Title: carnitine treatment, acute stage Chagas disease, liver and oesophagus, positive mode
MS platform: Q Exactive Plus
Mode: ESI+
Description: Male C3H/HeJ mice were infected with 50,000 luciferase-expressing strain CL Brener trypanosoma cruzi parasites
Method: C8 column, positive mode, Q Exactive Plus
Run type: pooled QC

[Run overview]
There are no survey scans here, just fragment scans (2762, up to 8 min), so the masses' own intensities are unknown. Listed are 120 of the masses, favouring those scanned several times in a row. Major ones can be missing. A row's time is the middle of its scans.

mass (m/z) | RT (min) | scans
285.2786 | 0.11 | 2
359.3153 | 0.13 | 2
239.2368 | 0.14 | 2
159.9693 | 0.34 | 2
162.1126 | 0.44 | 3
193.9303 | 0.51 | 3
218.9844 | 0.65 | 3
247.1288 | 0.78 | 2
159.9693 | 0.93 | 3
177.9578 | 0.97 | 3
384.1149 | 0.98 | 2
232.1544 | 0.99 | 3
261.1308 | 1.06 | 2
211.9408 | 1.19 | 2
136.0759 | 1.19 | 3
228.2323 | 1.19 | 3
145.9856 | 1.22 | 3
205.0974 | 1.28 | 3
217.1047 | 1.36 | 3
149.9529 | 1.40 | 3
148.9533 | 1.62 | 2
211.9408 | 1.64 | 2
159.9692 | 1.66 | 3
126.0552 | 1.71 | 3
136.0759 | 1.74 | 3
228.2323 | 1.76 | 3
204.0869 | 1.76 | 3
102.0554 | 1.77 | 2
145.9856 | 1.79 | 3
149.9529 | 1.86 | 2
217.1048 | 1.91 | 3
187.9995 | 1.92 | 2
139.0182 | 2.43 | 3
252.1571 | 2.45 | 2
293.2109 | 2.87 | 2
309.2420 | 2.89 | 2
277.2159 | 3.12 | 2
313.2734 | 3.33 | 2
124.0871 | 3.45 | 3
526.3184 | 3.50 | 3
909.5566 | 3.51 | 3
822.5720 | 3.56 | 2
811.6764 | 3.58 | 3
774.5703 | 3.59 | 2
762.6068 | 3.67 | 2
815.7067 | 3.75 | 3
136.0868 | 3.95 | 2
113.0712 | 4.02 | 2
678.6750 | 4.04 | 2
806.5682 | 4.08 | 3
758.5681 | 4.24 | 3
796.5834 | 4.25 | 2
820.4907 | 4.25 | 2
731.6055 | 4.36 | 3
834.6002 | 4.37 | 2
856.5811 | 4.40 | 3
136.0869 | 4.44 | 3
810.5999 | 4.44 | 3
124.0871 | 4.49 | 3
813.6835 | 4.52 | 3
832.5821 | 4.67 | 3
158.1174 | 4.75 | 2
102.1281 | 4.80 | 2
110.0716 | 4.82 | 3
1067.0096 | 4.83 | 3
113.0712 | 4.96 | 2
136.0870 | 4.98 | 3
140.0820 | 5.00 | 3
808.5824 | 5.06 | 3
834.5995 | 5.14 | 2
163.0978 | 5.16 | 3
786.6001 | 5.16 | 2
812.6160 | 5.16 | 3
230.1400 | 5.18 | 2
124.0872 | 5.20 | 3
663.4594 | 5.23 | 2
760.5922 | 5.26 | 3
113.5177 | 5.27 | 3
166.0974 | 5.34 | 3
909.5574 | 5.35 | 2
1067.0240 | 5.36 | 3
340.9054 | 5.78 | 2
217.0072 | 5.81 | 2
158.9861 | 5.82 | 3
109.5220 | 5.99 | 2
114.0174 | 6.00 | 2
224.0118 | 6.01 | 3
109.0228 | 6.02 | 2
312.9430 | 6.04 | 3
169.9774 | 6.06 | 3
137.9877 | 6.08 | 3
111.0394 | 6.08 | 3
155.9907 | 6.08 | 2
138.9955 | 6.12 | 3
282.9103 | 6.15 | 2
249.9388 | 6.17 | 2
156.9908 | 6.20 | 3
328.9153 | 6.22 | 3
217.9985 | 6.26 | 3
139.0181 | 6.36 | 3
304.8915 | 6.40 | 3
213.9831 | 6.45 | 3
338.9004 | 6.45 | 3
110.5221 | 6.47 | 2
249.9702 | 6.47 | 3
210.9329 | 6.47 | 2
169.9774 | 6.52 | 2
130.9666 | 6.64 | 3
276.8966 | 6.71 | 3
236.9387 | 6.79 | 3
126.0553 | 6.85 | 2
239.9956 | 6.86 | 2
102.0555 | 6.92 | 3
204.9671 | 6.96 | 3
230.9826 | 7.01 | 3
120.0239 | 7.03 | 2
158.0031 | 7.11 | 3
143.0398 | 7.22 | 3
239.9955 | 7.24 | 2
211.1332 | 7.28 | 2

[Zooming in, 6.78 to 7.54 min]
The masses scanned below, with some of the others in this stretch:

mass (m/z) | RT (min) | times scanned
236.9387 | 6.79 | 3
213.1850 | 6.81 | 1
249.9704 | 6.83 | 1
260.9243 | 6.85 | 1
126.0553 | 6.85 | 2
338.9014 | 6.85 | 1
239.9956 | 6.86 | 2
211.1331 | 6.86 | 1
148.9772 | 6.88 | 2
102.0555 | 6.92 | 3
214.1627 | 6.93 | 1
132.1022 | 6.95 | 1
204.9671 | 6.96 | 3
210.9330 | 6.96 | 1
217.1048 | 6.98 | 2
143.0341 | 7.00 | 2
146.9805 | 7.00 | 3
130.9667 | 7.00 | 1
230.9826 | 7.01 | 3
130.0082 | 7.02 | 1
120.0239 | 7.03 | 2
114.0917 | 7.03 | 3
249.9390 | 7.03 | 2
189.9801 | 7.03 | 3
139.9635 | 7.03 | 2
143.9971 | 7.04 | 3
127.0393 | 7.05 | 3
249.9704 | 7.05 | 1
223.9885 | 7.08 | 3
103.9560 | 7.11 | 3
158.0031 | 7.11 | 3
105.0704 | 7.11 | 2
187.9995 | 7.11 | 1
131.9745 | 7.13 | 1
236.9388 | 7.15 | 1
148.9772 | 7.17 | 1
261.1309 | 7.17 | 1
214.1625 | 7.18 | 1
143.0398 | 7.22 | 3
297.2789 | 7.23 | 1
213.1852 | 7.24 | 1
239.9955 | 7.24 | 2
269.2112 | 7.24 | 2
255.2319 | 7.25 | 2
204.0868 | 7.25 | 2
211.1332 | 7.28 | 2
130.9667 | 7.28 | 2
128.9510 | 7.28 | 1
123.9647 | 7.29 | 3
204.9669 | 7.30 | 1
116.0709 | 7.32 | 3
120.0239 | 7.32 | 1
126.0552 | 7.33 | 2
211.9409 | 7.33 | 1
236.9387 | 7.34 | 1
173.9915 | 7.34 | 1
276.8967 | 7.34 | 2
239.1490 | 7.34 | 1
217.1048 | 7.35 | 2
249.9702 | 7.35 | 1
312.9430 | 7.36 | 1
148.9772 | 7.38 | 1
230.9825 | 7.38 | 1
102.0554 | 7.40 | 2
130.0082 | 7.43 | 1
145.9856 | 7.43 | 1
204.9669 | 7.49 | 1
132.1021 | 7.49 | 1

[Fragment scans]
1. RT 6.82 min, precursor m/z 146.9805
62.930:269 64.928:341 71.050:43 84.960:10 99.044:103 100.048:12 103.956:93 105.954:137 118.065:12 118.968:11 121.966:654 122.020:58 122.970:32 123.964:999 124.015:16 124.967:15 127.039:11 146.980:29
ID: Likely inorganic or metal-containing ion.

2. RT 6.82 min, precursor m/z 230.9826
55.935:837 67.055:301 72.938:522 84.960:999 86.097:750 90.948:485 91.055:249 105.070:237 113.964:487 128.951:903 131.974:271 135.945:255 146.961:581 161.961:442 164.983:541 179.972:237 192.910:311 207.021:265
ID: Probably not a sample metabolite as such: iron adduct ion, FeC6H9NO5+. This scan alone may not settle the call.

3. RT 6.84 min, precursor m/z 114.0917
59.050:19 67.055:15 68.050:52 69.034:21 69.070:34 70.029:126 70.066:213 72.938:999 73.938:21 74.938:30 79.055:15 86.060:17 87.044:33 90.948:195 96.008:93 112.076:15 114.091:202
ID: Ion C6H12NO+, likely [M+H]+ of C6H11NO; structure open. Some main peaks are unassigned, so the spectrum may be mixed.

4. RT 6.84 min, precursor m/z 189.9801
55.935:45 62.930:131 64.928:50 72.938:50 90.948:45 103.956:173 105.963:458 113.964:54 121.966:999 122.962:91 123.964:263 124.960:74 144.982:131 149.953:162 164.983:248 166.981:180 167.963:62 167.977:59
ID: Likely inorganic or metal-containing ion.

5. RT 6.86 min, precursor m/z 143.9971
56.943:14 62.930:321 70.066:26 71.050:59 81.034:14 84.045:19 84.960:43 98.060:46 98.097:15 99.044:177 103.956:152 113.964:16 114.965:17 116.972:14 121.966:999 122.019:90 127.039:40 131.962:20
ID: Likely inorganic or metal-containing ion. This scan alone may not settle the call.

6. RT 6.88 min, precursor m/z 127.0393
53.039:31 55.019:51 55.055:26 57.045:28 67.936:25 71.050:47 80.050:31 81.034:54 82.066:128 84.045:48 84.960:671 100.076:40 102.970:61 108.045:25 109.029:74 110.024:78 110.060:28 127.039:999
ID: Ion formula probably C6H7O3+. This scan alone may not settle the call.

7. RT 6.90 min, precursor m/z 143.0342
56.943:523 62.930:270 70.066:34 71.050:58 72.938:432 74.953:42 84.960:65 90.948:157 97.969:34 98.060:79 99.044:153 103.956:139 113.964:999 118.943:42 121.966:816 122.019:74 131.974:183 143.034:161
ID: Composition C6H7O4+; not identified further. This scan alone may not settle the call. Some main peaks are unassigned, so the spectrum may be mixed.

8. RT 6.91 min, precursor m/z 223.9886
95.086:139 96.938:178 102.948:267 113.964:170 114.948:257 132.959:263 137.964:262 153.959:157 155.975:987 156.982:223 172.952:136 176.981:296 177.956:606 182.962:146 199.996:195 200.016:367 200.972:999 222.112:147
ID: Likely inorganic or metal-containing ion.

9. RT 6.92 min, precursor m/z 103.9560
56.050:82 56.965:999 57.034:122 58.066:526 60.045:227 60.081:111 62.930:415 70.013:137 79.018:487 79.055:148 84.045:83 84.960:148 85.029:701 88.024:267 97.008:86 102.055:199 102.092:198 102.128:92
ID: Unassigned.

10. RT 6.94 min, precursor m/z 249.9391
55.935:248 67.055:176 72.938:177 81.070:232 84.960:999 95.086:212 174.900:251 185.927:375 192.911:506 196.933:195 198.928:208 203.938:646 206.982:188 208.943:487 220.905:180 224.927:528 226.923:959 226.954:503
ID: Likely inorganic or metal-containing ion.

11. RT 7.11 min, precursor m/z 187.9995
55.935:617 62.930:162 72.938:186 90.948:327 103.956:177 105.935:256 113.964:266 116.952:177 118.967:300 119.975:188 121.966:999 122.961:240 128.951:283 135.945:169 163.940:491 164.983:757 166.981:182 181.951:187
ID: Likely inorganic or metal-containing ion.

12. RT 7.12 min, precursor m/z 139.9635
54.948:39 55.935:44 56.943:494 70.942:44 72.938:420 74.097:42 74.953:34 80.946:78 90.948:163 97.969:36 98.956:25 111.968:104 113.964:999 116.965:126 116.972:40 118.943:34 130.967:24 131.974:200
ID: Likely inorganic or metal-containing ion.

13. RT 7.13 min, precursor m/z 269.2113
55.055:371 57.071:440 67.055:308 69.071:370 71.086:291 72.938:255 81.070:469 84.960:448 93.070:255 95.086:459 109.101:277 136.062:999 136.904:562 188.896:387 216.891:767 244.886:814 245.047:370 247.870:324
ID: Composition C16H29O3+; not identified further. This ion alone may not settle the call. Some main peaks are unassigned, so the spectrum may be mixed.

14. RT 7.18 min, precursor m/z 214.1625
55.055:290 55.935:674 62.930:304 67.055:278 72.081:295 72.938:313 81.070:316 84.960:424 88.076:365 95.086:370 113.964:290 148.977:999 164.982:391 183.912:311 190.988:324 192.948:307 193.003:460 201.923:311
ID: Ion formula probably C12H24NS+. This spectrum alone may not be enough to confirm it. Some main peaks are unassigned, so the spectrum may be mixed.

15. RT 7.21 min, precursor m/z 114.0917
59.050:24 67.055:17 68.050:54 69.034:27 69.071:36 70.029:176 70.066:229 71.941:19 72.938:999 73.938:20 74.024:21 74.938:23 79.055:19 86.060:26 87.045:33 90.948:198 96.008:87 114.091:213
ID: Ion C6H12NO+, likely [M+H]+ of C6H11NO; structure open.

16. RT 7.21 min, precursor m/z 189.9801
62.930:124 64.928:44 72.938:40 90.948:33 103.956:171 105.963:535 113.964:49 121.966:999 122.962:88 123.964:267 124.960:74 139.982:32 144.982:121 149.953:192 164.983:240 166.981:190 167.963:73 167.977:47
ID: Likely inorganic or metal-containing ion.

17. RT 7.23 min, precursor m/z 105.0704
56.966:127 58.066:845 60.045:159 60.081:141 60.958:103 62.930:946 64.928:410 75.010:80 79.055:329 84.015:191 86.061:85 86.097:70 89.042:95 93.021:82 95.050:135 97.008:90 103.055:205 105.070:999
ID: Ion formula probably C8H9+. This spectrum alone may not be enough to confirm it. Some main peaks are unassigned, so the spectrum may be mixed.

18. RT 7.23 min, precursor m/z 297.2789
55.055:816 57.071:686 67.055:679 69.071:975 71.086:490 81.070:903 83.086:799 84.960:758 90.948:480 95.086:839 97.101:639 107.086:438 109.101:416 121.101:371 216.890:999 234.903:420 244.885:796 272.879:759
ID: Composition C19H37O2+; not identified further. Likely class: Fatty Acyls.

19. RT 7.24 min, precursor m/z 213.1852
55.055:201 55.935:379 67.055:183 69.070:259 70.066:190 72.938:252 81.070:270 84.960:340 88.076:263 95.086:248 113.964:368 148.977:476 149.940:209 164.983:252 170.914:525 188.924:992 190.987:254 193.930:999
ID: By mass alone: 95.086 C7H11+, 81.070 C6H9+, 69.070 C5H9+, 67.055 C5H7+, 55.055 C4H7+.

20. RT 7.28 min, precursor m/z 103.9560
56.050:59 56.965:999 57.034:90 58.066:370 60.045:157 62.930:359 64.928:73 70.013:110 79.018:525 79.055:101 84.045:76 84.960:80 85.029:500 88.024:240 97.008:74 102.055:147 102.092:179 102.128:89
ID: Unassigned.

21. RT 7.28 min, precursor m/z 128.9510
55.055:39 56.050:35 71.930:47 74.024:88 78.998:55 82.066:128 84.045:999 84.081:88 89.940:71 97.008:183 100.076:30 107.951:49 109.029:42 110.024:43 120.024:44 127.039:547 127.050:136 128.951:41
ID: Ion formula probably C2H3Cl2O2+. This spectrum alone may not be enough to confirm it. Some main peaks are unassigned, so the spectrum may be mixed.

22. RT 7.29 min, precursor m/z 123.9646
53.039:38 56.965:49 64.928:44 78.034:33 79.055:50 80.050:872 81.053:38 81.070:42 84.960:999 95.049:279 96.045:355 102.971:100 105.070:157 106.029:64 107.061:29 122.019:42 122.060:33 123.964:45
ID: No confident match or formula.

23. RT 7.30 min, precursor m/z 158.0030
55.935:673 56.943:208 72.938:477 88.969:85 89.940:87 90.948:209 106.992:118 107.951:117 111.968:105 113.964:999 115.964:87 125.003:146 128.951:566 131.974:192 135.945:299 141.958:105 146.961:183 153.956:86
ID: Likely inorganic or metal-containing ion.

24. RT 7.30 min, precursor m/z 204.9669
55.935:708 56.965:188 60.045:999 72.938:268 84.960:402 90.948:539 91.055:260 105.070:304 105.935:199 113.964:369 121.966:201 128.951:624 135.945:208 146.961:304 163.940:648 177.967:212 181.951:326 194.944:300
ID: Probably not a sample metabolite as such: iron adduct ion, FeC4H7NO5+.

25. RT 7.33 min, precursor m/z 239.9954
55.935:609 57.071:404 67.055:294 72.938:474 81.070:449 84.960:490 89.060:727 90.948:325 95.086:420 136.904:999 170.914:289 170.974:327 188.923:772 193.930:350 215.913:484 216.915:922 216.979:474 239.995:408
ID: Likely inorganic or metal-containing ion.

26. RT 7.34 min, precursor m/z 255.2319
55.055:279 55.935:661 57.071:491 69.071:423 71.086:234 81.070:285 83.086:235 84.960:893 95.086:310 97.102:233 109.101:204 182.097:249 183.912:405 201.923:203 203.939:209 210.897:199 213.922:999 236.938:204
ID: Composition C16H31O2+; not identified further. Some main peaks are unassigned, so the spectrum may be mixed.

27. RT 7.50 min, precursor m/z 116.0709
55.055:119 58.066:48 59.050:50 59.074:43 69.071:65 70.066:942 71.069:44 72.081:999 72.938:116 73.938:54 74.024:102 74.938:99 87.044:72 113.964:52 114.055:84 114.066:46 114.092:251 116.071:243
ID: Tentatively Proline, O=C(O)C1CCCN1 (C5H9NO2, [M+H]+). Likely class: Carboxylic acids and derivatives.
Chance of each structure for C5H9NO2 [M+H]+: Proline, O=C(O)C1CCCN1 (67%); 2-imino-3-methylbutanoic acid, CC(C)C(=N)C(=O)O (4%); 2-(prop-1-enylamino)acetic acid, CC=CNCC(=O)O (3%); something else (26%)

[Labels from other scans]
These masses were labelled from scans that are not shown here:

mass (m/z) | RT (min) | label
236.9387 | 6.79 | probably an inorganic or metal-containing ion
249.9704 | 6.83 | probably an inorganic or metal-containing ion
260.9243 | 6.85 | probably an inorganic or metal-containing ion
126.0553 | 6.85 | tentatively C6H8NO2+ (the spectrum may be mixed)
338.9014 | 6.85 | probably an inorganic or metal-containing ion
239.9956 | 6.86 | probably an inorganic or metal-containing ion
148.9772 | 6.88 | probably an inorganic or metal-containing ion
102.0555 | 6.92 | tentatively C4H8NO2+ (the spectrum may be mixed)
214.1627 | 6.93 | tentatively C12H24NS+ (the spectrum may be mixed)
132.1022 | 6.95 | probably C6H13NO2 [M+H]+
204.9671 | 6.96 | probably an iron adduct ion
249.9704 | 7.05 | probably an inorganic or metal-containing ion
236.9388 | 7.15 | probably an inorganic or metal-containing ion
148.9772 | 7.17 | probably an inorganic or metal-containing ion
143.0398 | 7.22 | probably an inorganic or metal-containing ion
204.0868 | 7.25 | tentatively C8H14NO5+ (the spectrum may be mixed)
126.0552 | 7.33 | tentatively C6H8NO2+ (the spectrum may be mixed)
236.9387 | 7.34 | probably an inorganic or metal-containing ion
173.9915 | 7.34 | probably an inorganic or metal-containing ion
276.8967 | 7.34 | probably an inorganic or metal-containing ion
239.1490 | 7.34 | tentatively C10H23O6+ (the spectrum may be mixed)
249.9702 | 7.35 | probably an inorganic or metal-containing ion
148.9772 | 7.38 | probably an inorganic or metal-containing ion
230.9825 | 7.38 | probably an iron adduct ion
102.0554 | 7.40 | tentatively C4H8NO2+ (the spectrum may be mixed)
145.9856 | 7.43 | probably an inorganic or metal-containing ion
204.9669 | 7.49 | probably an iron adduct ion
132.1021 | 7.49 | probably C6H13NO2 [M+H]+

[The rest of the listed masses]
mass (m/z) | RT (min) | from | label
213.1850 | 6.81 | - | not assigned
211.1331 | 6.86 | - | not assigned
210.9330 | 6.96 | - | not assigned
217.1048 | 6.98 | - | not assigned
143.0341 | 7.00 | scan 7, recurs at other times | probably C6H7O4+ (the spectrum may be mixed) (perhaps background, or a peak's tail)
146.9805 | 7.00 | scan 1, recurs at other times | probably an inorganic or metal-containing ion (perhaps background, or a peak's tail)
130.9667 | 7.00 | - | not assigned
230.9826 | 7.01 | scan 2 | probably an iron adduct ion
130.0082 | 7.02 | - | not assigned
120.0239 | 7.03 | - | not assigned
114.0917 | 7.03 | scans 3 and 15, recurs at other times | probably C6H11NO [M+H]+ (the spectrum may be mixed) (perhaps background, or a peak's tail)
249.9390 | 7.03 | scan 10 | probably an inorganic or metal-containing ion
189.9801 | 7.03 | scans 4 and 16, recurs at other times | probably an inorganic or metal-containing ion (perhaps background, or a peak's tail)
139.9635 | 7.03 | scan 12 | probably an inorganic or metal-containing ion
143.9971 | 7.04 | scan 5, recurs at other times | probably an inorganic or metal-containing ion (perhaps background, or a peak's tail)
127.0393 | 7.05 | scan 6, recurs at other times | tentatively C6H7O3+ (perhaps background, or a peak's tail)
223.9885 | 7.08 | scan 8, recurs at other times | probably an inorganic or metal-containing ion (perhaps background, or a peak's tail)
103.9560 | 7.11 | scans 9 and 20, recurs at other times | not assigned (perhaps background, or a peak's tail)
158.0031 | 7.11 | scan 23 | probably an inorganic or metal-containing ion
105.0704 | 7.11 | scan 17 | tentatively C8H9+ (the spectrum may be mixed)
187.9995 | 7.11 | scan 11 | probably an inorganic or metal-containing ion
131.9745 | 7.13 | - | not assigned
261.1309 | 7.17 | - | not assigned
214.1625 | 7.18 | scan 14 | tentatively C12H24NS+ (the spectrum may be mixed)
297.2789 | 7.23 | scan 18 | C19H37O2+
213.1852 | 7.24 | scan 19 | not assigned
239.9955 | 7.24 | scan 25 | probably an inorganic or metal-containing ion
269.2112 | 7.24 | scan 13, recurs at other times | probably C16H29O3+ (the spectrum may be mixed) (perhaps background, or a peak's tail)
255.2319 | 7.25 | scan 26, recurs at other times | probably C16H31O2+ (the spectrum may be mixed) (perhaps background, or a peak's tail)
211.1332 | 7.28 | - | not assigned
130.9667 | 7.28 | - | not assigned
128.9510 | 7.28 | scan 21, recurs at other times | tentatively C2H3Cl2O2+ (the spectrum may be mixed) (perhaps background, or a peak's tail)
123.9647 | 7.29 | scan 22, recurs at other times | not assigned (perhaps background, or a peak's tail)
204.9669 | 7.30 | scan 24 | probably an iron adduct ion
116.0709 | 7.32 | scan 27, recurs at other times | tentatively Proline, C5H9NO2 [M+H]+ (perhaps background, or a peak's tail)
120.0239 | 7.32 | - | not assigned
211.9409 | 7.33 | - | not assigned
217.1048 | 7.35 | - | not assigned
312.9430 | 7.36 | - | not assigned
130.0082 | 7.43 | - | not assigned